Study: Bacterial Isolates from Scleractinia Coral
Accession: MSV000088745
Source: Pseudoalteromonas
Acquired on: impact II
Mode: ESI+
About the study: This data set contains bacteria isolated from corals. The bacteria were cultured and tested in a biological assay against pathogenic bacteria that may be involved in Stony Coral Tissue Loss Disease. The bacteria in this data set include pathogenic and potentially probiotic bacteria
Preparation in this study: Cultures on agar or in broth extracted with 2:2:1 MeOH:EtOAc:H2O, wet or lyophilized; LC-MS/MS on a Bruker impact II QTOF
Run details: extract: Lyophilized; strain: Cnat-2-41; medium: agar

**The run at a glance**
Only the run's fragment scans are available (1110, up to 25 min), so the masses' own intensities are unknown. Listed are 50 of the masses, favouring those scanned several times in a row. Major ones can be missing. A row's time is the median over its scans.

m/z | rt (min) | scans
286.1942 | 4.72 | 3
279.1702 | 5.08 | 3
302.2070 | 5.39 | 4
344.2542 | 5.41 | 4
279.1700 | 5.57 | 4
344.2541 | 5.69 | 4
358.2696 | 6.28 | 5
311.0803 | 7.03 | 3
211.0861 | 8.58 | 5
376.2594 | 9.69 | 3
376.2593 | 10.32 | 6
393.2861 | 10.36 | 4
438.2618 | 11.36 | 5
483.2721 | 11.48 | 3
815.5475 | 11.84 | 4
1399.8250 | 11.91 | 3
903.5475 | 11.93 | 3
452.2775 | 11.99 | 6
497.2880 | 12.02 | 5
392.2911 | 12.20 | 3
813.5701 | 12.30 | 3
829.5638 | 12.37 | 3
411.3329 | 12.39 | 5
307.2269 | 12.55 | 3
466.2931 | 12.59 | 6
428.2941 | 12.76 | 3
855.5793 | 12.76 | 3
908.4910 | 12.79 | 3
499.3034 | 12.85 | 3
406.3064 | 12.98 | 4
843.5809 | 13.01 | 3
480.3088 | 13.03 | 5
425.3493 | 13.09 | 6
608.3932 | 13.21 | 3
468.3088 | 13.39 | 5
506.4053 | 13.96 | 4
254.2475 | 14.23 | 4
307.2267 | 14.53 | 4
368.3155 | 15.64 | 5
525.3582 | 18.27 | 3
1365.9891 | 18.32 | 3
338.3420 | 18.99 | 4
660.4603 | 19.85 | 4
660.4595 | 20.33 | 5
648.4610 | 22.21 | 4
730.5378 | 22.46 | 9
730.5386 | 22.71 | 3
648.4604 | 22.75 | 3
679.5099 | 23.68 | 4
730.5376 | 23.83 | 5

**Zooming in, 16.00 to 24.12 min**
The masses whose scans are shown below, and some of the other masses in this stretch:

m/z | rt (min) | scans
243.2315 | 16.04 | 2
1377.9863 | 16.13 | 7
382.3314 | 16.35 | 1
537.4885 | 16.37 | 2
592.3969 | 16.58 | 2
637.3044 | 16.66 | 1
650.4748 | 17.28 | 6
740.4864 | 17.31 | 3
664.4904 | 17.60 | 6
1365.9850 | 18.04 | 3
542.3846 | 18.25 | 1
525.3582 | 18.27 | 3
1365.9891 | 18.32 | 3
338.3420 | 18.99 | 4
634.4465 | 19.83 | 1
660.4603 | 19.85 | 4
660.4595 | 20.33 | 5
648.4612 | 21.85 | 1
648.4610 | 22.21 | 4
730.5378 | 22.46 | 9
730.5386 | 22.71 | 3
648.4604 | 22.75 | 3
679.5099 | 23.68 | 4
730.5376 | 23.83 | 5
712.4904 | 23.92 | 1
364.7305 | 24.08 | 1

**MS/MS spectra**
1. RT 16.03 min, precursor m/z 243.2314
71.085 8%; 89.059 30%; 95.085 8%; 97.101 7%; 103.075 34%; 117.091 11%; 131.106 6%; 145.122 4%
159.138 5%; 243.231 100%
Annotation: Likely Pentadecanoic acid, CCCCCCCCCCCCCCC(=O)O or a close isomer (C15H30O2, [M+H]+). Likely class: Fatty Acyls.
Assigned peaks:
  243.231 C15H31O2+ precursor
  159.138 C9H19O2+
  145.122 C8H17O2+
  131.106 C7H15O2+
  117.091 C6H13O2+
  103.075 C5H11O2+
  97.101 C7H13+
  95.085 C7H11+
  71.085 C5H11+
Chance of each structure for C15H30O2 [M+H]+:
  Pentadecanoic acid, CCCCCCCCCCCCCCC(=O)O: 0.39
  Methyl tetradecanoate, CCCCCCCCCCCCCC(=O)OC: 0.07
  not listed: 0.54

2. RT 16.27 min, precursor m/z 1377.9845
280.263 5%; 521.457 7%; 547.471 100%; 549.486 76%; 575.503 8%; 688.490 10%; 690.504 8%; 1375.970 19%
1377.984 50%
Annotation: Tentative composition C72H144N2NaO16P2+. This ion alone may not settle the call. Some main peaks are unassigned, so the spectrum may be mixed.

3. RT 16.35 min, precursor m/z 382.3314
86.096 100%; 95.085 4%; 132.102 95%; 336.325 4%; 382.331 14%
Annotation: Likely formula C23H43NO3 ([M+H]+, ion C23H44NO3+). Likely class: Carboxylic acids and derivatives.
Assigned peaks:
  382.331 C23H44NO3+ precursor
  336.325 C22H42NO+
  132.102 C6H14NO2+
  95.085 C7H11+
  86.096 C5H12N+

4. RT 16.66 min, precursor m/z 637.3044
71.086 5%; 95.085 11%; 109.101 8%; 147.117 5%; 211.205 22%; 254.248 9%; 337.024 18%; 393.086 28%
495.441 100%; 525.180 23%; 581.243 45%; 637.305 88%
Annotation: Likely formula C33H50O8P2 ([M+H]+, ion C33H51O8P2+). This scan alone may not settle the call.
Assigned peaks:
  637.305 C33H51O8P2+ precursor
  581.243 C29H43O8P2+
  525.180 C25H35O8P2+
  393.086 C15H23O8P2+
  337.024 C11H15O8P2+
  211.205 C14H27O+
  147.117 C11H15+
  109.101 C8H13+
  95.085 C7H11+
  71.086 C5H11+
Chance of each structure for C33H50O8P2 [M+H]+:
  CC(C)(C)c1ccc(OP2(=O)OCC3(CO2)COP(=O)(Oc2ccc(C(C)(C)C)cc2C(C)(C)C)OC3)c(C(C)(C)C)c1: 0.35
  not listed: 0.65

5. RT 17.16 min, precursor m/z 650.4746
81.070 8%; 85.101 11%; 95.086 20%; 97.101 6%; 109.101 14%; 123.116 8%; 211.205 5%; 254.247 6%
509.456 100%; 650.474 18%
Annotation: [M+H]+ of PE 29:0, C34H68NO8P (rule-based lipid annotation). Sum composition; the individual chains are not resolved.
Assigned peaks:
  650.474 C34H69NO8P+ precursor
  509.456 C32H61O4+
  254.247 C16H32NO+
  123.116 C9H15+
  109.101 C8H13+
  97.101 C7H13+
  95.086 C7H11+
  85.101 C6H13+
  81.070 C6H9+

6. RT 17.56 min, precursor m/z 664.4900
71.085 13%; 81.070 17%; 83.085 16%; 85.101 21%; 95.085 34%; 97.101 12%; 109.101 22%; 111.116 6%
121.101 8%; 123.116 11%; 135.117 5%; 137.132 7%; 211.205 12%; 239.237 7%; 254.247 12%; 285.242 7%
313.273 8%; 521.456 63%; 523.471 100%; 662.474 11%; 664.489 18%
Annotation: PE 30:0, C35H70NO8P, [M+H]+; phosphatidylethanolamine by its class-specific fragments. Sum composition; the individual chains are not resolved.
Assigned peaks:
  664.489 C35H71NO8P+ precursor
  523.471 C33H63O4+
  521.456 C33H61O4+
  313.273 C19H37O3+
  285.242 C17H33O3+
  254.247 C16H32NO+
  239.237 C16H31O+
  211.205 C14H27O+
  137.132 C10H17+
  135.117 C10H15+
  123.116 C9H15+
  121.101 C9H13+
  111.116 C8H15+
  109.101 C8H13+
  97.101 C7H13+
  95.085 C7H11+
  85.101 C6H13+
  83.085 C6H11+
  81.070 C6H9+
  71.085 C5H11+

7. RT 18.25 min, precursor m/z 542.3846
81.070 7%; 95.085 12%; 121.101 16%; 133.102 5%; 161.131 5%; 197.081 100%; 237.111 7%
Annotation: Likely formula C33H48O5 ([M+NH4]+, ion C33H52NO5+).
Assigned peaks:
  237.111 C13H17O4+
  197.081 C10H13O4+
  121.101 C9H13+
  95.085 C7H11+
  81.070 C6H9+

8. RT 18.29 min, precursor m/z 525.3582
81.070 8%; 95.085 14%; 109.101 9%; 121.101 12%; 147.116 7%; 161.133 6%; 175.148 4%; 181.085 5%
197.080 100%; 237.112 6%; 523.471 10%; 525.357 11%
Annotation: Elutes with scan 7, and the two masses fit one molecule, C33H48O5, as [M+NH4]+ there and [M+H]+ here. The ion is then C33H49O5+.
Assigned peaks:
  525.357 C33H49O5+ precursor
  237.112 C13H17O4+
  197.080 C10H13O4+
  181.085 C10H13O3+
  175.148 C13H19+
  161.133 C12H17+
  147.116 C11H15+
  121.101 C9H13+
  109.101 C8H13+
  95.085 C7H11+
  81.070 C6H9+

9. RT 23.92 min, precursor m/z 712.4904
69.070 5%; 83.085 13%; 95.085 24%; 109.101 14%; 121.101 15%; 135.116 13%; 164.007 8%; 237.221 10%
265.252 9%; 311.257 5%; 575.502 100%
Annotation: Likely the lipid PE 32:1 (C37H72NO8P, [M+Na]+). This ion alone may not settle the call.
Assigned peaks:
  575.502 C35H68NaO4+
  311.257 C19H35O3+
  265.252 C18H33O+
  237.221 C16H29O+
  164.007 C2H8NNaO4P+
  135.116 C10H15+
  121.101 C9H13+
  109.101 C8H13+
  95.085 C7H11+
  83.085 C6H11+
  69.070 C5H9+

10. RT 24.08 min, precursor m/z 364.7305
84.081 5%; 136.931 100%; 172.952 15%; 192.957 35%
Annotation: Reads as inorganic or metal-containing ion. This scan alone may not settle the call.

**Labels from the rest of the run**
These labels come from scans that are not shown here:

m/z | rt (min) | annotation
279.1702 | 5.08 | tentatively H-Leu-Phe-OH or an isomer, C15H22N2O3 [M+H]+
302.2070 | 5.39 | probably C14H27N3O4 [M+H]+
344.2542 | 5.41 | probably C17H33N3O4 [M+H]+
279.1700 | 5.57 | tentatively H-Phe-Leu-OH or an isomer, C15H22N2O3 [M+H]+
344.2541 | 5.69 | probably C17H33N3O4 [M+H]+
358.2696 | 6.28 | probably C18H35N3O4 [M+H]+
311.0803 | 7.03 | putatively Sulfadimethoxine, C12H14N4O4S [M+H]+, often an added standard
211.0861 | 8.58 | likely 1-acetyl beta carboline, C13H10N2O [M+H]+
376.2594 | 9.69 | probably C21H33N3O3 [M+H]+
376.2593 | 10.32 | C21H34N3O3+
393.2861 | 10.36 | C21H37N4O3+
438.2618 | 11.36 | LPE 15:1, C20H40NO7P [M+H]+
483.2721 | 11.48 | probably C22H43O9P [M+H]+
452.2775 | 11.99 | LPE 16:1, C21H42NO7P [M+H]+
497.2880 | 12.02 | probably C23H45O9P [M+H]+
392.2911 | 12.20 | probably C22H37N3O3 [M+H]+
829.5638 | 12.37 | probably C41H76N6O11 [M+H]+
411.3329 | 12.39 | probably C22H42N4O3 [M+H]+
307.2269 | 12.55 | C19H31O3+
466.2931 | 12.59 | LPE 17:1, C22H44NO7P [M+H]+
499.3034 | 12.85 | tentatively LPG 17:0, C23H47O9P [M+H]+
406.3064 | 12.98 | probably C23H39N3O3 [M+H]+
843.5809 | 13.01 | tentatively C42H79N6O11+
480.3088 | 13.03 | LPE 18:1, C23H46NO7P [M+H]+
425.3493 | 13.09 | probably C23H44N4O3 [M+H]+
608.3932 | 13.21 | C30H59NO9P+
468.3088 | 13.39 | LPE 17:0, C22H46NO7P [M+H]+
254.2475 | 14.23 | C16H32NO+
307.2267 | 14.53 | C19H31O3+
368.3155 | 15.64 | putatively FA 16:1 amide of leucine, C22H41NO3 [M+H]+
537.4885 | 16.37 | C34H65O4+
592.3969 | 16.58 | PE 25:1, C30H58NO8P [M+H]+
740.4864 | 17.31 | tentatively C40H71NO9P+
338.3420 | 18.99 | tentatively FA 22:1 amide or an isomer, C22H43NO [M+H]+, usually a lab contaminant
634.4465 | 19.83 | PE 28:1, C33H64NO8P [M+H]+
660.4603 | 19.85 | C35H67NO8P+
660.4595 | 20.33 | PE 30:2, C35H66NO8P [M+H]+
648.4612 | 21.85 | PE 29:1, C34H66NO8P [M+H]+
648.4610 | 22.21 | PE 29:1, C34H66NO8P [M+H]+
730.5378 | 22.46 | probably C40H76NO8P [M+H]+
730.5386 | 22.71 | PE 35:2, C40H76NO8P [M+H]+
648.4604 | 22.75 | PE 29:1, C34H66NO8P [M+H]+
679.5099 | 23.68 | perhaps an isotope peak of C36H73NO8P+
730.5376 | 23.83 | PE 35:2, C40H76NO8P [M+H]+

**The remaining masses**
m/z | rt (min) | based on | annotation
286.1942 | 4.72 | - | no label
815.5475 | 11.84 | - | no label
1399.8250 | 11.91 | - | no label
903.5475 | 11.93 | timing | probably [2M+H]+ of the molecule that gives 452.2775 (LPE 16:1)
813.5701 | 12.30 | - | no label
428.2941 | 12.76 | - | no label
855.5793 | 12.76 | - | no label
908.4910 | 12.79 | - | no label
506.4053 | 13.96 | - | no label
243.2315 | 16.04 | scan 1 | likely Pentadecanoic acid or an isomer, C15H30O2 [M+H]+
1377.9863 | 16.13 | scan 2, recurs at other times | tentatively C72H144N2NaO16P2+ (the spectrum may be mixed) (perhaps background, or a peak's tail)
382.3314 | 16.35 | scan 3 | probably C23H43NO3 [M+H]+
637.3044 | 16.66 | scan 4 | probably C33H50O8P2 [M+H]+
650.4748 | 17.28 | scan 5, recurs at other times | PE 29:0, C34H68NO8P [M+H]+ (perhaps background, or a peak's tail)
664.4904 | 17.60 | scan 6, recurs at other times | PE 30:0, C35H70NO8P [M+H]+ (perhaps background, or a peak's tail)
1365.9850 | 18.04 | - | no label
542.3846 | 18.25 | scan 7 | probably C33H48O5 [M+NH4]+
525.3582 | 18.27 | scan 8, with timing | probably [M+H]+ of the molecule that gives 542.3846 (C33H48O5)
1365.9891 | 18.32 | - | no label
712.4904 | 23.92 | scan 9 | likely PE 32:1, C37H72NO8P [M+Na]+
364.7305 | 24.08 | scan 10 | probably an inorganic or metal-containing ion

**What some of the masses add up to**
- At 11.99 min, 2 masses probably come from one molecule, LPE 16:1 (C21H42NO7P): 452.2775 [M+H]+ and 903.5475 [2M+H]+.
- At 18.25 min, 2 masses probably come from one molecule, C33H48O5: 542.3846 [M+NH4]+ and 525.3582 [M+H]+.